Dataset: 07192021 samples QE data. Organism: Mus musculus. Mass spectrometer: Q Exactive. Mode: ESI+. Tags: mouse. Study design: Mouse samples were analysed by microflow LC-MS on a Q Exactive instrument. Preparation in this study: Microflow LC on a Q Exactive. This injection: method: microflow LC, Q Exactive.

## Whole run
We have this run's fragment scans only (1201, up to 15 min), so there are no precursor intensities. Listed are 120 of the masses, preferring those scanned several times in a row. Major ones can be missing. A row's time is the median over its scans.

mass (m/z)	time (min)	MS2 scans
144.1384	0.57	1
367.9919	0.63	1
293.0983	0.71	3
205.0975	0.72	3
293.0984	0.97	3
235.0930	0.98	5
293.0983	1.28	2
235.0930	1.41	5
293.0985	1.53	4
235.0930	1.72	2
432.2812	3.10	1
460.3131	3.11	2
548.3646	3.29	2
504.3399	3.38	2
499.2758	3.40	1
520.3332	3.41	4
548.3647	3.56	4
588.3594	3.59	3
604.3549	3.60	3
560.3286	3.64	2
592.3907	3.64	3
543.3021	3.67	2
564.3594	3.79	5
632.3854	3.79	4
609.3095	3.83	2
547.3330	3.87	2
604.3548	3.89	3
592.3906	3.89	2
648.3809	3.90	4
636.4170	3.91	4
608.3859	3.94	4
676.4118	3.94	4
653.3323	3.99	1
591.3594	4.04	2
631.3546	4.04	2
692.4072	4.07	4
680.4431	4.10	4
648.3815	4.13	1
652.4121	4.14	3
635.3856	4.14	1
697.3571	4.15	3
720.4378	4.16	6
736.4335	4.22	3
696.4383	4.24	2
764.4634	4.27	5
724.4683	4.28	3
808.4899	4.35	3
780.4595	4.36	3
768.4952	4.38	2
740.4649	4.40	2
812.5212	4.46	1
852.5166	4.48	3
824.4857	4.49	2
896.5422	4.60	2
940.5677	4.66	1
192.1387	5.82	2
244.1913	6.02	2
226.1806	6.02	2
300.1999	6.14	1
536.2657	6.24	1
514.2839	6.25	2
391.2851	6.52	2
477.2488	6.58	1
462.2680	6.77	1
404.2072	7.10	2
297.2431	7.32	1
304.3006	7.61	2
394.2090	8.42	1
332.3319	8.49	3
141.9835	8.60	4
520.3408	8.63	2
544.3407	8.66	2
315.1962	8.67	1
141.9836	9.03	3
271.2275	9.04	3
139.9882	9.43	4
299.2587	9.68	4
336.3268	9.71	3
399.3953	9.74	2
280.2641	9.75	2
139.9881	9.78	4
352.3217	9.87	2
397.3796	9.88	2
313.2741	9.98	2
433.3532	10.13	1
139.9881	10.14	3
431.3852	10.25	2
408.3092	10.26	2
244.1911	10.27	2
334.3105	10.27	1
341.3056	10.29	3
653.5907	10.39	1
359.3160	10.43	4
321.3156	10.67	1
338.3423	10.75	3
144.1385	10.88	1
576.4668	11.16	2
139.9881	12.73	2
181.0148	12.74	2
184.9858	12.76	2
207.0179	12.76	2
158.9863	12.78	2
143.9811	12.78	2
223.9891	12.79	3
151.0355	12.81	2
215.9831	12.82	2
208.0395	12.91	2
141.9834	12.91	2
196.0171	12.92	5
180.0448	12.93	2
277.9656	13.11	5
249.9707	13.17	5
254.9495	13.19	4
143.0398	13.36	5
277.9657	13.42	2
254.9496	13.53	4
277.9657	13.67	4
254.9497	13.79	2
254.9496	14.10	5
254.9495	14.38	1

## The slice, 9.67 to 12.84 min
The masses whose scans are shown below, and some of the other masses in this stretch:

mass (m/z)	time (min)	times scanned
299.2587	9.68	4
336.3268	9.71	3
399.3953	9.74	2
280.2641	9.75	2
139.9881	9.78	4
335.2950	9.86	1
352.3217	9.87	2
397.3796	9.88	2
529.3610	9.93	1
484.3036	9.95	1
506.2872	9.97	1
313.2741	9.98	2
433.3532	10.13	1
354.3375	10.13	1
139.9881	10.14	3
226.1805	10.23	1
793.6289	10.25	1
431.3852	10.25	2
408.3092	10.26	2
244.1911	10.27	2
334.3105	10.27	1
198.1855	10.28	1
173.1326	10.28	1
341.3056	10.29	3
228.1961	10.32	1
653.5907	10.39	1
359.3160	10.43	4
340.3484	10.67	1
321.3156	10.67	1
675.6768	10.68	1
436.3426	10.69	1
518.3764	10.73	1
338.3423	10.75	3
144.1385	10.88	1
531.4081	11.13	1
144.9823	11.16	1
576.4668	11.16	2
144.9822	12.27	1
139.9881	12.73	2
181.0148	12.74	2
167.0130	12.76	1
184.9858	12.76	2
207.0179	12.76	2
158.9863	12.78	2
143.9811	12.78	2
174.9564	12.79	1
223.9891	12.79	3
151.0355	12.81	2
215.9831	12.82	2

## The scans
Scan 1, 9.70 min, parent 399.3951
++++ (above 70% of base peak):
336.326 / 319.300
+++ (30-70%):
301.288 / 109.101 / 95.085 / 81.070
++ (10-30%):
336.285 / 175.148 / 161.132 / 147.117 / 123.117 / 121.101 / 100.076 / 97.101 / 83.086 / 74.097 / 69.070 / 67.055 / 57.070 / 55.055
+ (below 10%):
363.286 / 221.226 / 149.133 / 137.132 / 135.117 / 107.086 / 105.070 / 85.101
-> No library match. Ranked ion formulas (unconfirmed): C24H51N2O2+ 0.50.

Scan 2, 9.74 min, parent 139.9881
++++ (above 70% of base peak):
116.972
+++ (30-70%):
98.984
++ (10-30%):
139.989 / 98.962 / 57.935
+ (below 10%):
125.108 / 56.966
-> Reads as inorganic or metal-containing ion. Estimated probability 0.80.

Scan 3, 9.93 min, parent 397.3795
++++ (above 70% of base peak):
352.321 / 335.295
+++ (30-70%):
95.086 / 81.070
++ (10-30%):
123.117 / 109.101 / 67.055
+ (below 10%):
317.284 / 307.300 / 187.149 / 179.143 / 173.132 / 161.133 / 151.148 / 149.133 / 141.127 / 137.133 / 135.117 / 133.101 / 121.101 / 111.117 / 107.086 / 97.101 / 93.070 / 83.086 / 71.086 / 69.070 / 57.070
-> Tentative composition C24H49N2O2+. Another ion of the same compound would help confirm this. Estimated probability 0.78.
Annotated peaks: 57.070: C4H9+ | 67.055: C5H7+ | 69.070: C5H9+ | 71.086: C5H11+ | 81.070: C6H9+ | 83.086: C6H11+ | 95.086: C7H11+ | 97.101: C7H13+ | 109.101: C8H13+ | 121.101: C9H13+ | 123.117: C9H15+ | 135.117: C10H15+ | 137.133: C10H17+ | 149.133: C11H17+ | 352.321: C22H42NO2+

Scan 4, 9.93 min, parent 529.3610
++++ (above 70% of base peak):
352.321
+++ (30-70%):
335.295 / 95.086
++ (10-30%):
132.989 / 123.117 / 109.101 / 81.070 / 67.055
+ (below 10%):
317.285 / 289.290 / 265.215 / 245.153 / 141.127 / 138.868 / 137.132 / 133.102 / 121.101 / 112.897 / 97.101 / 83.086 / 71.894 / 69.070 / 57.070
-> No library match. Ranked ion formulas (unconfirmed): C26H49N4O7+ 0.37.

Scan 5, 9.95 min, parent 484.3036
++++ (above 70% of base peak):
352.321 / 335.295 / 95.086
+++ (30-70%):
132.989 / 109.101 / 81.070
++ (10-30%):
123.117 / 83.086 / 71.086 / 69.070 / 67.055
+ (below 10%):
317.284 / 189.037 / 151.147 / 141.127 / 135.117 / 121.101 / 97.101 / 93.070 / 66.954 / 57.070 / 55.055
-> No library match. Formula: undetermined.

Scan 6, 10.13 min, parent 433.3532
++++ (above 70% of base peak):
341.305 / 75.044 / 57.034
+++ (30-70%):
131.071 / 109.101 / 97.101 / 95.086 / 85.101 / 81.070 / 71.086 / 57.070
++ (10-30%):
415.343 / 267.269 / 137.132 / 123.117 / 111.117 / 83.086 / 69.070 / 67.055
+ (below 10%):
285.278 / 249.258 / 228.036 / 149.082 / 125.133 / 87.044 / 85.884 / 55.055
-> Tentatively 3-(2,3-Dihydroxypropoxy)-2-hydroxypropyl stearate, CCCCCCCCCCCCCCCCCC(=O)OCC(O)COCC(O)CO or a related isomer (C24H48O6, [M+H]+). Estimated probability 0.59. Class: Glycerolipids.
Annotated peaks: 55.055: C4H7+ | 57.034: C3H5O+ | 57.070: C4H9+ | 67.055: C5H7+ | 69.070: C5H9+ | 71.086: C5H11+ | 75.044: C3H7O2+ | 81.070: C6H9+ | 83.086: C6H11+ | 85.101: C6H13+ | 95.086: C7H11+ | 97.101: C7H13+ | 109.101: C8H13+ | 111.117: C8H15+ | 123.117: C9H15+ | 125.133: C9H17+ | 131.071: C6H11O3+ | 137.132: C10H17+ | 149.082: C6H13O4+ | 267.269: C18H35O+ | 341.305: C21H41O3+ | 415.343: C24H47O5+

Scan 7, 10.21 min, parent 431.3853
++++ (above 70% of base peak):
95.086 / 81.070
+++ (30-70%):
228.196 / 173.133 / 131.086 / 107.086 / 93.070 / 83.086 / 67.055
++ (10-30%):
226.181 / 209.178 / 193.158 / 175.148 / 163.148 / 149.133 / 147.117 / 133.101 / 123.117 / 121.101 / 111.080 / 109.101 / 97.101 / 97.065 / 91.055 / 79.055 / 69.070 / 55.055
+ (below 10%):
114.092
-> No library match. Ranked ion formulas (unconfirmed): C24H51N2O4+ 0.73. If C24H51N2O4+: assigned product ions: 228.196 C13H26NO2+, 226.181 C13H24NO2+, 193.158 C13H21O+, 175.148 C13H19+, 173.133 C13H17+, 163.148 C12H19+, 149.133 C11H17+, 147.117 C11H15+, 133.101 C10H13+, 131.086 C10H11+, 123.117 C9H15+, 121.101 C9H13+, 114.092 C6H12NO+, 111.080 C7H11O+, 109.101 C8H13+, 107.086 C8H11+, 97.101 C7H13+, 97.065 C6H9O+, 95.086 C7H11+, 93.070 C7H9+, 91.055 C7H7+, 83.086 C6H11+, 81.070 C6H9+, 79.055 C6H7+, 69.070 C5H9+, 67.055 C5H7+, 55.055 C4H7+.

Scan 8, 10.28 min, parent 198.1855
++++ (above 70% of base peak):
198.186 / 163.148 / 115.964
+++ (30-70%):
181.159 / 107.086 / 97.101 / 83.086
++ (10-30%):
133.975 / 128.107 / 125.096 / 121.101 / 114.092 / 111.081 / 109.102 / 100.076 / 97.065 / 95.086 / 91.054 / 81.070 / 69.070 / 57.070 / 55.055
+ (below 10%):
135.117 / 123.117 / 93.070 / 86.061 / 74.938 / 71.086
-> Composition C12H24NO+; not identified further. Estimated probability 0.99.
Annotated peaks: 55.055: C4H7+ | 57.070: C4H9+ | 69.070: C5H9+ | 71.086: C5H11+ | 81.070: C6H9+ | 83.086: C6H11+ | 86.061: C4H8NO+ | 91.054: C7H7+ | 93.070: C7H9+ | 95.086: C7H11+ | 97.065: C6H9O+ | 97.101: C7H13+ | 100.076: C5H10NO+ | 107.086: C8H11+ | 109.102: C8H13+ | 111.081: C7H11O+ | 114.092: C6H12NO+ | 121.101: C9H13+ | 123.117: C9H15+ | 125.096: C8H13O+ | 128.107: C7H14NO+ | 135.117: C10H15+ | 163.148: C12H19+ | 181.159: C12H21O+ | 198.186: C12H24NO+ (precursor)

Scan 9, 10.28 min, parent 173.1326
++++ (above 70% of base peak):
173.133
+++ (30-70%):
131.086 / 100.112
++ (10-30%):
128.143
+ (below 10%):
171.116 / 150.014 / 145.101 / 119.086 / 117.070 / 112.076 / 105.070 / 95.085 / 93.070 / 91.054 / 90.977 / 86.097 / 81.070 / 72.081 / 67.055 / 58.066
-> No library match. Formula: undetermined. Neutral losses: C2H4 to 145.101, C3H6 to 131.086, C4H8 to 117.070.

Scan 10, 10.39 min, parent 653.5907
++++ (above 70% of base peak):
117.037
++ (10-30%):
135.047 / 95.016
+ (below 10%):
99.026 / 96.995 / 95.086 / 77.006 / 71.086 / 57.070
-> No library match. Ranked ion formulas (unconfirmed): C41H81O3S+ 0.34.

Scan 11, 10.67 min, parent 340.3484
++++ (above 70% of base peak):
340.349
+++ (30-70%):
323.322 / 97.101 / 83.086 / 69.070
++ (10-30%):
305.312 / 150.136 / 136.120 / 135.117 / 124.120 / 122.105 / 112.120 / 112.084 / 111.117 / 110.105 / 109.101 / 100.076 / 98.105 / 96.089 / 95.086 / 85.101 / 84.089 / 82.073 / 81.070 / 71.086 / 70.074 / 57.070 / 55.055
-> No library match. Formula: undetermined. Neutral losses: NH3 to 323.322, H2O + NH3 to 305.312.

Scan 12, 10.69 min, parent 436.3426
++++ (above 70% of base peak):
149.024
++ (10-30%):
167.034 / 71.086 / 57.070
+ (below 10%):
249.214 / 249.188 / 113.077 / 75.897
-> C26H46NO4+; most likely C26H42O4 as [M+NH4]+. No structure assigned. Estimated probability 0.92.
Ranked candidates for C26H42O4 [M+NH4]+: Dinonyl phthalate, CCCCCCCCCOC(=O)c1ccccc1C(=O)OCCCCCCCCC: 11% | Octyl decyl phthalate, CCCCCCCCCCOC(=O)c1ccccc1C(=O)OCCCCCCCC: 5% | 1-O-heptyl 2-O-undecyl benzene-1,2-dicarboxylate, CCCCCCCCCCCOC(=O)c1ccccc1C(=O)OCCCCCCC: 4% | bis(2-ethylheptyl) benzene-1,2-dicarboxylate, CCCCCC(CC)COC(=O)c1ccccc1C(=O)OCC(CC)CCCCC: 3% | other: 77%
Annotated peaks: 57.070: C4H9+ | 71.086: C5H11+ | 149.024: C8H5O3+ | 167.034: C8H7O4+

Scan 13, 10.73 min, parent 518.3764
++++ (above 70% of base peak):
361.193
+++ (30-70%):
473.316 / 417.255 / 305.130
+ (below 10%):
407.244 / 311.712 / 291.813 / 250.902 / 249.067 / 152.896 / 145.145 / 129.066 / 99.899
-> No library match. Formula: undetermined.

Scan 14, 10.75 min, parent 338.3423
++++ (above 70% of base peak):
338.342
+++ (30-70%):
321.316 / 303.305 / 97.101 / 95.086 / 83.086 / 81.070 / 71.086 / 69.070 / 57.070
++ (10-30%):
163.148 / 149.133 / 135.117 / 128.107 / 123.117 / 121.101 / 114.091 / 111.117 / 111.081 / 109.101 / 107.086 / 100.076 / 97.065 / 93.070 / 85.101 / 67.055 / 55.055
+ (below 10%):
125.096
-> C22H44NO+; most likely C22H43NO as [M+H]+. No structure assigned. Estimated probability 0.95. Class: Fatty Acyls.
Annotated peaks: 55.055: C4H7+ | 57.070: C4H9+ | 67.055: C5H7+ | 69.070: C5H9+ | 71.086: C5H11+ | 81.070: C6H9+ | 83.086: C6H11+ | 85.101: C6H13+ | 93.070: C7H9+ | 95.086: C7H11+ | 97.065: C6H9O+ | 97.101: C7H13+ | 100.076: C5H10NO+ | 107.086: C8H11+ | 109.101: C8H13+ | 111.081: C7H11O+ | 111.117: C8H15+ | 114.091: C6H12NO+ | 121.101: C9H13+ | 123.117: C9H15+ | 125.096: C8H13O+ | 128.107: C7H14NO+ | 135.117: C10H15+ | 149.133: C11H17+ | 163.148: C12H19+ | 303.305: C22H39+ | 321.316: C22H41O+ | 338.342: C22H44NO+ (precursor)

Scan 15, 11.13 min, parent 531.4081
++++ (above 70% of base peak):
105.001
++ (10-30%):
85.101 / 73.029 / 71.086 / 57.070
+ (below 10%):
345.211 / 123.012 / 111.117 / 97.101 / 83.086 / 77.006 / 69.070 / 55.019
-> Likely CCCCCCCCCCCCOC(=O)CCSCCC(=O)OCCCCCCC(O)CCCCC or a close isomer (C30H58O5S, [M+H]+). Estimated probability 0.87.
Annotated peaks: 57.070: C4H9+ | 69.070: C5H9+ | 71.086: C5H11+ | 73.029: C3H5O2+ | 77.006: C2H5OS+ | 85.101: C6H13+ | 97.101: C7H13+ | 105.001: C3H5O2S+ | 111.117: C8H15+ | 123.012: C3H7O3S+ | 345.211: C18H33O4S+

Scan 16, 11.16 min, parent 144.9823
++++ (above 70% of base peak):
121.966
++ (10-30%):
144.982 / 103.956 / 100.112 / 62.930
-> Reads as inorganic or metal-containing ion. Estimated probability 0.80.

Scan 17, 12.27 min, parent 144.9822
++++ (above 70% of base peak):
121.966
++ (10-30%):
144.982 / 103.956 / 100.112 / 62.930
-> Reads as inorganic or metal-containing ion. Estimated probability 0.80.

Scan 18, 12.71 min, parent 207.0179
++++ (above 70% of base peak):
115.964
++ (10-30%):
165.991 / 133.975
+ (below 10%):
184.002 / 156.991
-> Reads as inorganic or metal-containing ion. Estimated probability 0.80.

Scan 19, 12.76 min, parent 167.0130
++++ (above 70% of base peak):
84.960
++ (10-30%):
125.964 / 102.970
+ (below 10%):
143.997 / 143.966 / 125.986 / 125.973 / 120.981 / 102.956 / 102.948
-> Reads as inorganic or metal-containing ion. Estimated probability 0.80.

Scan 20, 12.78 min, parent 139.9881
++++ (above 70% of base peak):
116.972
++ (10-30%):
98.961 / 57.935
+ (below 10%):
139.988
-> Reads as nickel adduct ion (NiC4H6N2+). Estimated probability 0.60.

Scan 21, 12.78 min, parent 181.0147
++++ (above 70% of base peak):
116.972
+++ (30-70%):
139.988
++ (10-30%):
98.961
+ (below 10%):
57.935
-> Reads as inorganic or metal-containing ion. Estimated probability 0.80.

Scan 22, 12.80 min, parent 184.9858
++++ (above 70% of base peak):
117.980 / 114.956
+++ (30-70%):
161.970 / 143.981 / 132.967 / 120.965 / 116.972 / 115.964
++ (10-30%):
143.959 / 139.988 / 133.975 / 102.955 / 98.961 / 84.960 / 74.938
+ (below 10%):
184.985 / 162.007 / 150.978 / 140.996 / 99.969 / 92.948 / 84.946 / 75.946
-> Reads as inorganic or metal-containing ion. Estimated probability 0.80.

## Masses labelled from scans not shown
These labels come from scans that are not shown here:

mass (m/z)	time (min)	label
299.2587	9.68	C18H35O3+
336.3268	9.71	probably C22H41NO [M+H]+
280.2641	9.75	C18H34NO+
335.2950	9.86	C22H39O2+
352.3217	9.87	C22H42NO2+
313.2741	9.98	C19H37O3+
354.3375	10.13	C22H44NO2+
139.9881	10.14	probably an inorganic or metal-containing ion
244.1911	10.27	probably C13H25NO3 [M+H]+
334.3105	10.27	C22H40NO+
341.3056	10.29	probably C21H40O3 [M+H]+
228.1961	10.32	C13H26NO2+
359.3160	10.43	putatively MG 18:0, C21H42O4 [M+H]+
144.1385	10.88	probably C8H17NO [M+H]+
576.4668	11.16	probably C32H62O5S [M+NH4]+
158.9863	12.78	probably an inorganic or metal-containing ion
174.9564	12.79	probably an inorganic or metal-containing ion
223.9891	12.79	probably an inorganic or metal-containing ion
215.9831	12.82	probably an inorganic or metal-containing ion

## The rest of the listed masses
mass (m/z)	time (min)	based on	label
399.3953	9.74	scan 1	not assigned
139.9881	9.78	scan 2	probably an inorganic or metal-containing ion
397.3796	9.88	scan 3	tentatively C24H49N2O2+
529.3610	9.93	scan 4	not assigned
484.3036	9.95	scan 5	not assigned
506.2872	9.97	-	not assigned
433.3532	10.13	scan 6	tentatively 3-(2,3-Dihydroxypropoxy)-2-hydroxypropyl stearate or an isomer, C24H48O6 [M+H]+, usually a lab contaminant
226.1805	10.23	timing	probably [M+H-H2O]+ of the molecule that gives 244.1911 (C13H25NO3)
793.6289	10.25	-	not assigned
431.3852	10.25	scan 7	not assigned
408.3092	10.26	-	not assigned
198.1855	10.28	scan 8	C12H24NO+
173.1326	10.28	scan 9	not assigned
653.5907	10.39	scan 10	not assigned
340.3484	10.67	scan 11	not assigned
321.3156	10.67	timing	probably [M+H-NH3]+ of the molecule that gives 338.3423 (C22H43NO)
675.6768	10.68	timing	probably [2M+H]+ of the molecule that gives 338.3423 (C22H43NO)
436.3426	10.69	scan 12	probably C26H42O4 [M+NH4]+
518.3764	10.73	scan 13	not assigned
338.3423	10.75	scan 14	probably C22H43NO [M+H]+
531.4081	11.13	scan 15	likely CCCCCCCCCCCCOC(=O)CCSCCC(=O)OCCCCCCC(O)CCCCC or an isomer, C30H58O5S [M+H]+, usually a lab contaminant
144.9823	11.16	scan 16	probably an inorganic or metal-containing ion
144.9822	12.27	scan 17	probably an inorganic or metal-containing ion
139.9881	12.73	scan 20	probably a nickel adduct ion
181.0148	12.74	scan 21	probably an inorganic or metal-containing ion
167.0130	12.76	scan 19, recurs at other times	probably an inorganic or metal-containing ion (perhaps background, or a peak's tail)
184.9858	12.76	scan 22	probably an inorganic or metal-containing ion
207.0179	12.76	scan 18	probably an inorganic or metal-containing ion
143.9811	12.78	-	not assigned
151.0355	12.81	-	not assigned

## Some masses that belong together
- At 10.27 min, 2 masses probably come from one molecule, C13H25NO3: 244.1911 [M+H]+ and 226.1805 [M+H-H2O]+.
- At 10.75 min, 3 masses probably come from one molecule, C22H43NO: 338.3423 [M+H]+, 675.6768 [2M+H]+ and 321.3156 [M+H-NH3]+.